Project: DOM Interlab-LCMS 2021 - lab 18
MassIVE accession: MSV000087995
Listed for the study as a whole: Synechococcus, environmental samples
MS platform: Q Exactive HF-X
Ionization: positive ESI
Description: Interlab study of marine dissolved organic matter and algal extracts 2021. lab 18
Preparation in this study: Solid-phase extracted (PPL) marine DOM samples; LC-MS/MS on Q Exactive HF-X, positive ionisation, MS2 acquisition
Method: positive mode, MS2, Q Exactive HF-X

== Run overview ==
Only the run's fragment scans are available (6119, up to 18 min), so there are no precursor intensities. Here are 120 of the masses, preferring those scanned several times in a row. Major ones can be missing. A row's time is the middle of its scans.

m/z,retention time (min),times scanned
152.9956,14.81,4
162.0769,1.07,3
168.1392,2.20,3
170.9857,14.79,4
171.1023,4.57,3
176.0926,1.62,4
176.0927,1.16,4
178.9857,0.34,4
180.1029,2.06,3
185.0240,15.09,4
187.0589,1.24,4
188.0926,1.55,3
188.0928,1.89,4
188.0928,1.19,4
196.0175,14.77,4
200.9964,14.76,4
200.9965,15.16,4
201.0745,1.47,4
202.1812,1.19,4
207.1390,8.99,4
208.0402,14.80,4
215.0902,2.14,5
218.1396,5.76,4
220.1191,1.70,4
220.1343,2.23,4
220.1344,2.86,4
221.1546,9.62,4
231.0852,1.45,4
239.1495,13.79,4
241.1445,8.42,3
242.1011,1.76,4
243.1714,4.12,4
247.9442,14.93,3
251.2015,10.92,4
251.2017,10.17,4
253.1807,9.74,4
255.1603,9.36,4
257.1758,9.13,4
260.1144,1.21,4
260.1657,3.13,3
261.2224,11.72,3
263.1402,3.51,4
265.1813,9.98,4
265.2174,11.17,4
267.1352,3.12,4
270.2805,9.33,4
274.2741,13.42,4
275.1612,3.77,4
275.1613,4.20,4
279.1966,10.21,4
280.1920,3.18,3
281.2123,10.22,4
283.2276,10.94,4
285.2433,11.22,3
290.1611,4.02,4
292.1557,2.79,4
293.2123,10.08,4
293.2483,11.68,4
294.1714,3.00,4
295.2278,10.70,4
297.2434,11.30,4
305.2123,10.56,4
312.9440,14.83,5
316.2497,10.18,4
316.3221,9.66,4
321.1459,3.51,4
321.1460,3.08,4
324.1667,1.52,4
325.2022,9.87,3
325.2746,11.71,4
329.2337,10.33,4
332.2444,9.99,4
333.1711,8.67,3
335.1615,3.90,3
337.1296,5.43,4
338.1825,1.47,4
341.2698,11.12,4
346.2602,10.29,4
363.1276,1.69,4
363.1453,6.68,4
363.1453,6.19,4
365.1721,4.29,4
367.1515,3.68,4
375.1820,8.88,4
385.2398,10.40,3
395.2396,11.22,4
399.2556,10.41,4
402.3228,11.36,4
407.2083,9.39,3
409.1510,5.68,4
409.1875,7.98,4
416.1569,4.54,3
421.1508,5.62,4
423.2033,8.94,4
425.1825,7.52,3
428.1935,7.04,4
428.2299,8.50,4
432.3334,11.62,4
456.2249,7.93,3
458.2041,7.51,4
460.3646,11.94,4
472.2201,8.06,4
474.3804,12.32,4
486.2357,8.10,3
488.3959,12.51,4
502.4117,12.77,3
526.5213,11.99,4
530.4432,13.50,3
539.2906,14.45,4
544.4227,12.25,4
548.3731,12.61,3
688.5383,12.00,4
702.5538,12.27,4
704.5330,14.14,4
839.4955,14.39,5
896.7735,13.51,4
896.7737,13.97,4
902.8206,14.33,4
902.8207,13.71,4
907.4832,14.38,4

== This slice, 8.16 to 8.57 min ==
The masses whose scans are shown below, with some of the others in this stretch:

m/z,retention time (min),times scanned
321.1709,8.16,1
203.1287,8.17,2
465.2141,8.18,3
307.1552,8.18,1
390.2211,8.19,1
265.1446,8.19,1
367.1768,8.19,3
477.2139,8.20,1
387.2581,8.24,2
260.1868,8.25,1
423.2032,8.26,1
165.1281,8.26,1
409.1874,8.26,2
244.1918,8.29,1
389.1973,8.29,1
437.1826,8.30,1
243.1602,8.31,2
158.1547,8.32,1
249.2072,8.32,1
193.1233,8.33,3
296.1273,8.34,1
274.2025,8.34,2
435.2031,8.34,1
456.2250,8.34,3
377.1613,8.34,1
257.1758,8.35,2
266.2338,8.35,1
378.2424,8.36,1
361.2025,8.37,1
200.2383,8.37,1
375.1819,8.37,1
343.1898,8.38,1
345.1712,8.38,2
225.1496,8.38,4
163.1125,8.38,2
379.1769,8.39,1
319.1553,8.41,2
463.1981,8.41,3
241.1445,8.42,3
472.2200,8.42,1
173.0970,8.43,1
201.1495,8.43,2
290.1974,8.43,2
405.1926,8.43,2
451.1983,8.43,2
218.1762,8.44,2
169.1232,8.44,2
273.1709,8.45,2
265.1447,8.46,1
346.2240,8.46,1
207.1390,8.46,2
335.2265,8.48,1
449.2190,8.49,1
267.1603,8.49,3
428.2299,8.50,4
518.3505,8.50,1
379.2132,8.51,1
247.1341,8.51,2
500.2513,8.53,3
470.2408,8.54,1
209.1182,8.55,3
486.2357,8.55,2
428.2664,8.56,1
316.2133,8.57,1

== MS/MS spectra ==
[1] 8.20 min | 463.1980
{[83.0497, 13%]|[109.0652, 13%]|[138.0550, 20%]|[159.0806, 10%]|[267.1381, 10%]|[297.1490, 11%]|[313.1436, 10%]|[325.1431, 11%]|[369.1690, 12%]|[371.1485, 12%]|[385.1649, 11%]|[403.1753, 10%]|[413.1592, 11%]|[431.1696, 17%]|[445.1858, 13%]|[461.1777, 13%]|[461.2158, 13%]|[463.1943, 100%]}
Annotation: Tentative composition C24H31O9+.
Peaks: 83.0497 C5H7O+; 109.0652 C7H9O+; 159.0806 C11H11O+; 267.1381 C18H19O2+; 297.1490 C19H21O3+; 313.1436 C19H21O4+; 325.1431 C20H21O4+; 369.1690 C22H25O5+; 371.1485 C21H23O6+; 385.1649 C22H25O6+; 403.1753 C22H27O7+; 413.1592 C23H25O7+; 431.1696 C23H27O8+; 445.1858 C24H29O8+; 463.1943 precursor

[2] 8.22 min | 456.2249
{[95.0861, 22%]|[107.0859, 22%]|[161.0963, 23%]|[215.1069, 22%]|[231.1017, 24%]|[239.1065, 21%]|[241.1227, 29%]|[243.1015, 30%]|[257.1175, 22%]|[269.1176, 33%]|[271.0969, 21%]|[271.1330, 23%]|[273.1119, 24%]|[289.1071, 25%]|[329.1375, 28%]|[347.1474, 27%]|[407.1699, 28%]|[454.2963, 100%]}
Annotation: Small ions: 107.0859 C8H11+, 95.0861 C7H11+.

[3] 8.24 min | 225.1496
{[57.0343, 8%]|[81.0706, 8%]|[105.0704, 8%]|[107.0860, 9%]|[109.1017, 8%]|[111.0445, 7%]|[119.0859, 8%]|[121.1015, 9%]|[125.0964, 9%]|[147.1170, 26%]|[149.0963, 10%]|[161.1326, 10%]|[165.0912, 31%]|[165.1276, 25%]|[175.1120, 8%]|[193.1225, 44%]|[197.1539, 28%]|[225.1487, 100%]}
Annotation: Composition C13H21O3+; not identified further.
Peaks: 57.0343 C3H5O+; 81.0706 C6H9+; 105.0704 C8H9+; 107.0860 C8H11+; 109.1017 C8H13+; 111.0445 C6H7O2+; 119.0859 C9H11+; 121.1015 C9H13+; 125.0964 C8H13O+; 147.1170 C11H15+; 149.0963 C10H13O+; 161.1326 C12H17+; 165.0912 C10H13O2+; 165.1276 C11H17O+; 175.1120 C12H15O+; 193.1225 C12H17O2+; 197.1539 C12H21O2+; 225.1487 precursor

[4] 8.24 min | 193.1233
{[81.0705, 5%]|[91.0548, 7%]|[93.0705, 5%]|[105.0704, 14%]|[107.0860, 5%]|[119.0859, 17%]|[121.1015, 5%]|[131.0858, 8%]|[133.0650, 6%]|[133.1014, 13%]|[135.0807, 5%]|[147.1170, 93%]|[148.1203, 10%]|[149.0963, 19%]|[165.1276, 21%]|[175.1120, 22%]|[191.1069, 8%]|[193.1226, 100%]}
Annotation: Composition C12H17O2+; not identified further.
Peaks: 81.0705 C6H9+; 91.0548 C7H7+; 93.0705 C7H9+; 105.0704 C8H9+; 107.0860 C8H11+; 119.0859 C9H11+; 121.1015 C9H13+; 131.0858 C10H11+; 133.0650 C9H9O+; 133.1014 C10H13+; 135.0807 C9H11O+; 147.1170 C11H15+; 149.0963 C10H13O+; 165.1276 C11H17O+; 175.1120 C12H15O+; 193.1226 precursor

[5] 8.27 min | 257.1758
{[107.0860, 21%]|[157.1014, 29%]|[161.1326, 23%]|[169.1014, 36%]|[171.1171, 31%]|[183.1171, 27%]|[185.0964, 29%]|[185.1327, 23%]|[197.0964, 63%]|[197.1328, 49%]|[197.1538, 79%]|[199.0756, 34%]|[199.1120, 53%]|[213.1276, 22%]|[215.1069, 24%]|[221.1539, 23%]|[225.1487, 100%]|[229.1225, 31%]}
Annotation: Tentative composition C14H25O4+.

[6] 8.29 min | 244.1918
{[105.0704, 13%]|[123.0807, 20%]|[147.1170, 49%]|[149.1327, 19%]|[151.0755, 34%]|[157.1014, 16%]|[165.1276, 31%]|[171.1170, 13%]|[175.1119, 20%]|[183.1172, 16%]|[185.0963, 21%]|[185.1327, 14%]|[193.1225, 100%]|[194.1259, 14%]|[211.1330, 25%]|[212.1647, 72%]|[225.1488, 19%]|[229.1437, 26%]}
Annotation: Composition C13H26NO3+; not identified further. Some main peaks are unassigned, so the spectrum may be mixed.

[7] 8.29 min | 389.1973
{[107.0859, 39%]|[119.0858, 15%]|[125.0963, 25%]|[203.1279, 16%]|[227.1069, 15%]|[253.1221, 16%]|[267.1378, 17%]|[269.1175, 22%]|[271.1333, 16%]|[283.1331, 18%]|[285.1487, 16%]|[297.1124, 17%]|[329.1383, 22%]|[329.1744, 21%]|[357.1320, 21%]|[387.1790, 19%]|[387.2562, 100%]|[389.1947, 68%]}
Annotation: Tentative composition C22H29O6+.
Peaks: 107.0859 C8H11+; 119.0858 C9H11+; 125.0963 C8H13O+; 203.1279 C10H19O4+; 227.1069 C15H15O2+; 253.1221 C17H17O2+; 267.1378 C18H19O2+; 269.1175 C17H17O3+; 271.1333 C17H19O3+; 283.1331 C18H19O3+; 285.1487 C18H21O3+; 329.1383 C19H21O5+; 329.1744 C20H25O4+; 389.1947 precursor

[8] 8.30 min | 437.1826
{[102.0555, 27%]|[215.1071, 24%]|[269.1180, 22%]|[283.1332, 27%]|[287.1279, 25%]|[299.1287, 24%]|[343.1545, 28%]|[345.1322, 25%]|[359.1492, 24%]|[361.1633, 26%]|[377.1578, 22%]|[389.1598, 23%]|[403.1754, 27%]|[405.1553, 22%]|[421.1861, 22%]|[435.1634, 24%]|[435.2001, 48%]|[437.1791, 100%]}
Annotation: Tentative composition C22H29O9+.
Peaks: 215.1071 C14H15O2+; 269.1180 C17H17O3+; 283.1332 C18H19O3+; 287.1279 C17H19O4+; 299.1287 C18H19O4+; 343.1545 C20H23O5+; 345.1322 C19H21O6+; 359.1492 C20H23O6+; 389.1598 C21H25O7+; 405.1553 C21H25O8+; 437.1791 precursor

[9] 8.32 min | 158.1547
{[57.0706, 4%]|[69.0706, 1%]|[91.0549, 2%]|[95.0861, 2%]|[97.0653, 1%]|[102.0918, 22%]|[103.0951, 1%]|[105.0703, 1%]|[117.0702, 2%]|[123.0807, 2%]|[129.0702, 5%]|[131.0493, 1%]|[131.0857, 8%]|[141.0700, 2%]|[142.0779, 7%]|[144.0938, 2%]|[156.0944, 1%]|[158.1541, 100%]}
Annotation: Ion C9H20NO+, likely [M+H]+ of C9H19NO; structure open.
Peaks: 57.0706 C4H9+; 69.0706 C5H9+; 95.0861 C7H11+; 102.0918 C5H12NO+; 158.1541 precursor

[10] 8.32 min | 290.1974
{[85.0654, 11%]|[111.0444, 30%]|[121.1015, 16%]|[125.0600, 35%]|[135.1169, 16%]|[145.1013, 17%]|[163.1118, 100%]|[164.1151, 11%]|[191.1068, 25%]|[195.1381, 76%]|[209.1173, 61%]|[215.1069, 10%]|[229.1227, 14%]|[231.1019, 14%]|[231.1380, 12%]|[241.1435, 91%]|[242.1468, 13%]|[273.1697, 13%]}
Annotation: Ion C14H28NO5+, likely [M+NH4]+ of C14H24O5; structure open.
Peaks: 85.0654 C5H9O+; 111.0444 C6H7O2+; 121.1015 C9H13+; 125.0600 C7H9O2+; 135.1169 C10H15+; 145.1013 C11H13+; 163.1118 C11H15O+; 191.1068 C12H15O2+; 195.1381 C12H19O2+; 209.1173 C12H17O3+; 241.1435 C13H21O4+; 273.1697 C14H25O5+

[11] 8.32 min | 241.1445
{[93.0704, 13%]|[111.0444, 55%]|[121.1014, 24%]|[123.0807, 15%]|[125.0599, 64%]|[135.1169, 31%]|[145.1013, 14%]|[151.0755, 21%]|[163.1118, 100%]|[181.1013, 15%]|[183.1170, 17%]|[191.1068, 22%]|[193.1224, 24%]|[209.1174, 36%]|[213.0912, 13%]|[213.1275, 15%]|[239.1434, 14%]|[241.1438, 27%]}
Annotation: Ion C13H21O4+, likely [M+H]+ of C13H20O4; structure open.
Peaks: 93.0704 C7H9+; 111.0444 C6H7O2+; 121.1014 C9H13+; 123.0807 C8H11O+; 125.0599 C7H9O2+; 135.1169 C10H15+; 145.1013 C11H13+; 151.0755 C9H11O2+; 163.1118 C11H15O+; 191.1068 C12H15O2+; 193.1224 C12H17O2+; 209.1174 C12H17O3+; 241.1438 precursor

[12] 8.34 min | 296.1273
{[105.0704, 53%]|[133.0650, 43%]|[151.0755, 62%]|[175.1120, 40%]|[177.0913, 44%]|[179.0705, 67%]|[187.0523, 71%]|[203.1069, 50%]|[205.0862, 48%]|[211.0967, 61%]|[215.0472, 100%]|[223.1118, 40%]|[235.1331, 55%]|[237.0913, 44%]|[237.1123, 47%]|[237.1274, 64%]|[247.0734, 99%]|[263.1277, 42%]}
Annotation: Tentative composition C12H23ClNO5+.
Peaks: 105.0704 C8H9+; 133.0650 C9H9O+; 151.0755 C9H11O2+; 177.0913 C11H13O2+; 187.0523 C9H12ClO2+; 215.0472 C10H12ClO3+; 247.0734 C11H16ClO4+

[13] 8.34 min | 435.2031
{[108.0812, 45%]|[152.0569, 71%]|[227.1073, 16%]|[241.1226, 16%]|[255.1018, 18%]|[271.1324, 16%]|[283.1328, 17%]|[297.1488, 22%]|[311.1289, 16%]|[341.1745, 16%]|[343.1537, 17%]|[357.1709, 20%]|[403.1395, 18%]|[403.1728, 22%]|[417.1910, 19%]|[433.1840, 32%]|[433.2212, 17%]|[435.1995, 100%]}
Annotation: Tentative composition C23H31O8+.
Peaks: 227.1073 C15H15O2+; 241.1226 C16H17O2+; 255.1018 C16H15O3+; 271.1324 C17H19O3+; 283.1328 C18H19O3+; 297.1488 C19H21O3+; 341.1745 C21H25O4+; 343.1537 C20H23O5+; 357.1709 C21H25O5+; 417.1910 C23H29O7+; 435.1995 precursor

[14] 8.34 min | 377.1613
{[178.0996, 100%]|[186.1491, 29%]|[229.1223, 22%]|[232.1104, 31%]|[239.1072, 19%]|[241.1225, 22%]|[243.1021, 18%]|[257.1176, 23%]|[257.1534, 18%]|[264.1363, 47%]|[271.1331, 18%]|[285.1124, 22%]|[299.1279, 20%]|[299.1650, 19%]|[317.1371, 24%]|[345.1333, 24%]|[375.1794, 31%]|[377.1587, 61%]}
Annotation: Ion C20H25O7+, likely [M+H]+ of C20H24O7; structure open.
Peaks: 178.0996 C11H14O2+•; 229.1223 C15H17O2+; 232.1104 C14H16O3+•; 239.1072 C16H15O2+; 241.1225 C16H17O2+; 243.1021 C15H15O3+; 257.1176 C16H17O3+; 257.1534 C17H21O2+; 264.1363 C15H20O4+•; 271.1331 C17H19O3+; 285.1124 C17H17O4+; 299.1279 C18H19O4+; 299.1650 C19H23O3+; 345.1333 C19H21O6+; 377.1587 precursor

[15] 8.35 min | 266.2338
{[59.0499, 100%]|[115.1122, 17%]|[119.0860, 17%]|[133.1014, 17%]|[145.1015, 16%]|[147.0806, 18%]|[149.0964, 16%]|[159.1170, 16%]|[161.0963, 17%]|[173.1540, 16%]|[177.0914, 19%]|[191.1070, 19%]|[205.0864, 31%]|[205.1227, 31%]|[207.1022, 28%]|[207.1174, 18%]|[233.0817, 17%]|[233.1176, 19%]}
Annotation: Ion C13H32NO4+, likely [M+NH4]+ of C13H28O4; structure open.

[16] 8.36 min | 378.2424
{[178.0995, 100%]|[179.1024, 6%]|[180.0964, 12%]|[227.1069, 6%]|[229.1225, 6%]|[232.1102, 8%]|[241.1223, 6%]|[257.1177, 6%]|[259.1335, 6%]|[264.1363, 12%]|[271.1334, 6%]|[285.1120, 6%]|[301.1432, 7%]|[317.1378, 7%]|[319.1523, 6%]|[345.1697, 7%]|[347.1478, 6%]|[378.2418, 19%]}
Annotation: Formula candidates: C18H37NO5P+ 0.08.

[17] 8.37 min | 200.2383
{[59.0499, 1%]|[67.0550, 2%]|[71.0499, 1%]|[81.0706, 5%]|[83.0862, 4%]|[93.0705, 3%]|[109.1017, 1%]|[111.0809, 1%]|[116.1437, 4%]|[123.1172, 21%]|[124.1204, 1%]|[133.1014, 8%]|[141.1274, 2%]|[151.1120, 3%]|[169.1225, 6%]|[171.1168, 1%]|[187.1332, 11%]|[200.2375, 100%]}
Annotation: Tentative composition C13H30N+.

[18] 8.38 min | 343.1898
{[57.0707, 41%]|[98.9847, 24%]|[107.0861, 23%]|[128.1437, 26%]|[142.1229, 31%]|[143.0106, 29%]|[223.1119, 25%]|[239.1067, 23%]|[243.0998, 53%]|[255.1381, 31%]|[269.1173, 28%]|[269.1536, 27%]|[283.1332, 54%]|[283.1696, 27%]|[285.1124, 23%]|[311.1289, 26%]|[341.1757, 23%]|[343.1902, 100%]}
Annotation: Likely calcium adduct ion: CaC13H32N2O4Na+.

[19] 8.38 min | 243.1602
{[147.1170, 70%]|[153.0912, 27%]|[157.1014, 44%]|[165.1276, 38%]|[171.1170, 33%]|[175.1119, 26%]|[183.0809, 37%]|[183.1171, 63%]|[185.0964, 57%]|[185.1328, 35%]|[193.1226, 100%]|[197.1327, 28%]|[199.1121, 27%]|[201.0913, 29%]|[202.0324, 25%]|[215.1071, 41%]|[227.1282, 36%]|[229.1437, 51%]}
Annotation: Tentative composition C13H23O4+.

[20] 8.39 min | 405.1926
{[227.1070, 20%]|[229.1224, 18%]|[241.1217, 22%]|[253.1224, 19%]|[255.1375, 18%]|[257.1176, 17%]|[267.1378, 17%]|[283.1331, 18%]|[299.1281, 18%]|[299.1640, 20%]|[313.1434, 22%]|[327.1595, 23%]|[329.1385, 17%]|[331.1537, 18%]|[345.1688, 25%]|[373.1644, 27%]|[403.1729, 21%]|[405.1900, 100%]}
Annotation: Ion C22H29O7+, likely [M+H]+ of C22H28O7; structure open.
Peaks: 227.1070 C15H15O2+; 229.1224 C15H17O2+; 241.1217 C16H17O2+; 253.1224 C17H17O2+; 255.1375 C17H19O2+; 257.1176 C16H17O3+; 267.1378 C18H19O2+; 283.1331 C18H19O3+; 299.1281 C18H19O4+; 299.1640 C19H23O3+; 313.1434 C19H21O4+; 327.1595 C20H23O4+; 329.1385 C19H21O5+; 331.1537 C19H23O5+; 345.1688 C20H25O5+; 373.1644 C21H25O6+; 405.1900 precursor

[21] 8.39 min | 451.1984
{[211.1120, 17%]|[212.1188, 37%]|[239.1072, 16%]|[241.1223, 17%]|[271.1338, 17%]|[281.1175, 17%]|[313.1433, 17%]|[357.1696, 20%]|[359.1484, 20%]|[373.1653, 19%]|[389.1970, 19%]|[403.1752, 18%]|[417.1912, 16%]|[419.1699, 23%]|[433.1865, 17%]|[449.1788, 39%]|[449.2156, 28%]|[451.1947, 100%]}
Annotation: Tentative composition C23H31O9+.
Peaks: 211.1120 C15H15O+; 239.1072 C16H15O2+; 241.1223 C16H17O2+; 271.1338 C17H19O3+; 313.1433 C19H21O4+; 357.1696 C21H25O5+; 359.1484 C20H23O6+; 373.1653 C21H25O6+; 389.1970 C22H29O6+; 403.1752 C22H27O7+; 419.1699 C22H27O8+; 433.1865 C23H29O8+; 451.1947 precursor

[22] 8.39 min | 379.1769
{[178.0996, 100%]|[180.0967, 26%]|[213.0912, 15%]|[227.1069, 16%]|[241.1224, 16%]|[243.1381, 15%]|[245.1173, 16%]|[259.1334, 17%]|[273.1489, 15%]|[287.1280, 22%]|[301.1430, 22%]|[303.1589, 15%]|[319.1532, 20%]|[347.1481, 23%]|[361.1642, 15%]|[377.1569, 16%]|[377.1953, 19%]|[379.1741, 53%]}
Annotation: Ion C20H27O7+, likely [M+H]+ of C20H26O7; structure open.
Peaks: 178.0996 C11H14O2+•; 213.0912 C14H13O2+; 227.1069 C15H15O2+; 241.1224 C16H17O2+; 243.1381 C16H19O2+; 245.1173 C15H17O3+; 259.1334 C16H19O3+; 273.1489 C17H21O3+; 287.1280 C17H19O4+; 301.1430 C18H21O4+; 303.1589 C18H23O4+; 319.1532 C18H23O5+; 347.1481 C19H23O6+; 361.1642 C20H25O6+; 379.1741 precursor
Structure candidates for C20H26O7 [M+H]+, most likely first: COC1C2OC(=O)C(C2C(C)C)C2C3OC3C3(CC(C(C)=O)C(=O)O3)C12C (in silico): 11%; C=C(C)C1(O)OC2CC3(C)OC(=CC3=O)C(C)C(OC)C3OC(=O)C1(C)C23: 6%; CC=C1CC2(OC1=O)C1OC1C1(O)C3C(=O)OC(C3C(C)C)C(OC)C21C (in silico): 4%; none of these: 79%

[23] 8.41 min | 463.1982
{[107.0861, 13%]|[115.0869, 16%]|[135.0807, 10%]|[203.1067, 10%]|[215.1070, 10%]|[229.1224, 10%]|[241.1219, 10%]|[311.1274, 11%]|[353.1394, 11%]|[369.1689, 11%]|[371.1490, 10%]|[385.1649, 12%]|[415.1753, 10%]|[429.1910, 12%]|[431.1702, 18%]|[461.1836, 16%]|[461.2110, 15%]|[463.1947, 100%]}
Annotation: Tentative composition C24H31O9+.
Peaks: 107.0861 C8H11+; 135.0807 C9H11O+; 203.1067 C13H15O2+; 215.1070 C14H15O2+; 229.1224 C15H17O2+; 241.1219 C16H17O2+; 311.1274 C19H19O4+; 353.1394 C21H21O5+; 369.1689 C22H25O5+; 371.1490 C21H23O6+; 385.1649 C22H25O6+; 415.1753 C23H27O7+; 431.1702 C23H27O8+; 463.1947 precursor

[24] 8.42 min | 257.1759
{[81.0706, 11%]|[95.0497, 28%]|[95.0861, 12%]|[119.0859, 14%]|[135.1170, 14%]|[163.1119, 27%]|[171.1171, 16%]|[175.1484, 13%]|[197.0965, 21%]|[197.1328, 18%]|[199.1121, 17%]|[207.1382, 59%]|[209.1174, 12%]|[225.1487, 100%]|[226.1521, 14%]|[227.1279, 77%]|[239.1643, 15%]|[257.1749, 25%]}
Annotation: Ion C14H25O4+, likely [M+H]+ of C14H24O4; structure open.
Peaks: 81.0706 C6H9+; 95.0497 C6H7O+; 95.0861 C7H11+; 119.0859 C9H11+; 135.1170 C10H15+; 163.1119 C11H15O+; 171.1171 C13H15+; 175.1484 C13H19+; 207.1382 C13H19O2+; 209.1174 C12H17O3+; 225.1487 C13H21O3+; 227.1279 C12H19O4+; 239.1643 C14H23O3+; 257.1749 precursor

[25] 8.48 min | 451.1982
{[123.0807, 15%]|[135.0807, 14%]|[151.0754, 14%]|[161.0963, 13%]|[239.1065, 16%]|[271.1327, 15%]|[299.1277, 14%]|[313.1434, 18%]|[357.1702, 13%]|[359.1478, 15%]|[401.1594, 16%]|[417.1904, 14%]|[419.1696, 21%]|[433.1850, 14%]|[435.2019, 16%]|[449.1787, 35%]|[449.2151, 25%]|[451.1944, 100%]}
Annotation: Ion C23H31O9+, likely [M+H]+ of C23H30O9; structure open.
Peaks: 123.0807 C8H11O+; 135.0807 C9H11O+; 151.0754 C9H11O2+; 161.0963 C11H13O+; 239.1065 C16H15O2+; 271.1327 C17H19O3+; 299.1277 C18H19O4+; 313.1434 C19H21O4+; 357.1702 C21H25O5+; 359.1478 C20H23O6+; 401.1594 C22H25O7+; 419.1696 C22H27O8+; 433.1850 C23H29O8+; 451.1944 precursor

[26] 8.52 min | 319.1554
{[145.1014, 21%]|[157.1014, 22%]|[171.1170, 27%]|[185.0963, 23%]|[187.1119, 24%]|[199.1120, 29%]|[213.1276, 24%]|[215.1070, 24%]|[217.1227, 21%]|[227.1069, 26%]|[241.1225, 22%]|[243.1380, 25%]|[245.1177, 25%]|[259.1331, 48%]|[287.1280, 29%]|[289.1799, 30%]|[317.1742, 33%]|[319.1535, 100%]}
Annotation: Ion C18H23O5+, likely [M+H]+ of C18H22O5; structure open.
Peaks: 145.1014 C11H13+; 157.1014 C12H13+; 171.1170 C13H15+; 185.0963 C13H13O+; 187.1119 C13H15O+; 199.1120 C14H15O+; 213.1276 C15H17O+; 215.1070 C14H15O2+; 217.1227 C14H17O2+; 227.1069 C15H15O2+; 241.1225 C16H17O2+; 243.1380 C16H19O2+; 245.1177 C15H17O3+; 259.1331 C16H19O3+; 287.1280 C17H19O4+; 319.1535 precursor

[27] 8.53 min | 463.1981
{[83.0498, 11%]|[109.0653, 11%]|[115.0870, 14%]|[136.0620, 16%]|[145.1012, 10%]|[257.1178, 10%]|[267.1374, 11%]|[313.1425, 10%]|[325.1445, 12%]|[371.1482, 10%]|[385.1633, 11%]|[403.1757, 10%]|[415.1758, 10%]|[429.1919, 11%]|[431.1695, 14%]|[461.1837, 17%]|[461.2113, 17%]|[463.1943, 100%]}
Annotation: Tentative composition C24H31O9+.
Peaks: 83.0498 C5H7O+; 109.0653 C7H9O+; 145.1012 C11H13+; 257.1178 C16H17O3+; 267.1374 C18H19O2+; 313.1425 C19H21O4+; 325.1445 C20H21O4+; 371.1482 C21H23O6+; 385.1633 C22H25O6+; 403.1757 C22H27O7+; 415.1758 C23H27O7+; 431.1695 C23H27O8+; 463.1943 precursor
Structure candidates for C24H30O9 [M+H]+, most likely first: COC(=O)C1CC(OC(C)=O)C(=O)C2C1(C)CCC1C(=O)OC(C(O)c3ccco3)CC12C: 6%; COC(=O)C1CC(OC(C)=O)C(=O)C2C1(C)CCC1C(=O)OC(c3ccoc3CO)CC12C: 4%; CC(=O)OC12COC1CC(C)C1(C)C(=O)C(O)C3=C(C)C(=O)CC4(OC(=O)OC4C21)C3(C)C: 3%; none of these: 87%

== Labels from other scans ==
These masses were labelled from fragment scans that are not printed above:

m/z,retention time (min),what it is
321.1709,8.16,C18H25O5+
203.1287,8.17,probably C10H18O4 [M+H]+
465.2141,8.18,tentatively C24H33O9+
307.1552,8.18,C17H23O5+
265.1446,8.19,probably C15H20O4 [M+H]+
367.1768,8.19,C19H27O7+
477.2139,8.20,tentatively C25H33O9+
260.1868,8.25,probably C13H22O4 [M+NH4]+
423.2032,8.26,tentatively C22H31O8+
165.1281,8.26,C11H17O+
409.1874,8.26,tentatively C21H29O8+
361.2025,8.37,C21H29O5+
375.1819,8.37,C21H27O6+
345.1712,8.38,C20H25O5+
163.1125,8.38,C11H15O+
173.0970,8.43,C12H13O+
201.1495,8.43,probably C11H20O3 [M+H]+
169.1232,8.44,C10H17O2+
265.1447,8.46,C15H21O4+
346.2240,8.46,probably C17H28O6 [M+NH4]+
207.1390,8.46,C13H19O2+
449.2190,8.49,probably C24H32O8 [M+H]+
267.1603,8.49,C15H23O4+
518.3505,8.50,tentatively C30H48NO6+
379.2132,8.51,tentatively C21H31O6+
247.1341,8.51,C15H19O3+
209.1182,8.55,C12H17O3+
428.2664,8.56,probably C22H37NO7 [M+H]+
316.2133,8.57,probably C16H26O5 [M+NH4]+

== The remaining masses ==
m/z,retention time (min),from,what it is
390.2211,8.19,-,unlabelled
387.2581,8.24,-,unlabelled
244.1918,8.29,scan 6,probably C13H26NO3+ (the spectrum may be mixed)
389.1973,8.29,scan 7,tentatively C22H29O6+
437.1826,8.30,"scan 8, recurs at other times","tentatively C22H29O9+ (perhaps background, or a peak's tail)"
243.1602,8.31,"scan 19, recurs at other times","tentatively C13H23O4+ (perhaps background, or a peak's tail)"
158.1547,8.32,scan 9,probably C9H19NO [M+H]+
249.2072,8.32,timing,probably [M+H]+ of the molecule that gives 266.2338 (C13H28O4)
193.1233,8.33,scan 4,C12H17O2+
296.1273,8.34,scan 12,tentatively C12H23ClNO5+
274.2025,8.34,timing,probably [M+NH4]+ of the molecule that gives 257.1758 (C14H24O4)
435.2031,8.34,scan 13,tentatively C23H31O8+
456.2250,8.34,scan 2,unlabelled
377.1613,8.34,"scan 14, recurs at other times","probably C20H24O7 [M+H]+ (perhaps background, or a peak's tail)"
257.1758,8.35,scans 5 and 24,probably C14H24O4 [M+H]+
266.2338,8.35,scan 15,probably C13H28O4 [M+NH4]+
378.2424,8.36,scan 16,unlabelled
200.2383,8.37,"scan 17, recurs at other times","tentatively C13H30N+ (perhaps background, or a peak's tail)"
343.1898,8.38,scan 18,probably a calcium adduct ion
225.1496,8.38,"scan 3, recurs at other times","C13H21O3+ (perhaps background, or a peak's tail)"
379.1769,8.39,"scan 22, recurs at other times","probably C20H26O7 [M+H]+ (perhaps background, or a peak's tail)"
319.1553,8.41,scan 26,probably C18H22O5 [M+H]+
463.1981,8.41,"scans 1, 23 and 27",tentatively C24H31O9+
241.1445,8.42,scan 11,probably C13H20O4 [M+H]+
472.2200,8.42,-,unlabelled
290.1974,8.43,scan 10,probably C14H24O5 [M+NH4]+
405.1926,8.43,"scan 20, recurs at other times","probably C22H28O7 [M+H]+ (perhaps background, or a peak's tail)"
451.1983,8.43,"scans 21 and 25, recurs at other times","probably C23H30O9 [M+H]+ (perhaps background, or a peak's tail)"
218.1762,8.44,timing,probably [M+NH4]+ of the molecule that gives 201.1495 (C11H20O3)
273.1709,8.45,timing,probably [M+H]+ of the molecule that gives 290.1974 (C14H24O5)
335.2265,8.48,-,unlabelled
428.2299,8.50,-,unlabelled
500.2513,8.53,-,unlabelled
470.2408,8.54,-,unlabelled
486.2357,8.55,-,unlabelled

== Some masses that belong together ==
- At 8.35 min, 2 masses probably come from one molecule, C14H24O4: 257.1758 [M+H]+ and 274.2025 [M+NH4]+.
- At 8.35 min, 2 masses probably come from one molecule, C13H28O4: 266.2338 [M+NH4]+ and 249.2072 [M+H]+.
- At 8.43 min, 2 masses probably come from one molecule, C11H20O3: 201.1495 [M+H]+ and 218.1762 [M+NH4]+.
- At 8.43 min, 2 masses probably come from one molecule, C14H24O5: 290.1974 [M+NH4]+ and 273.1709 [M+H]+.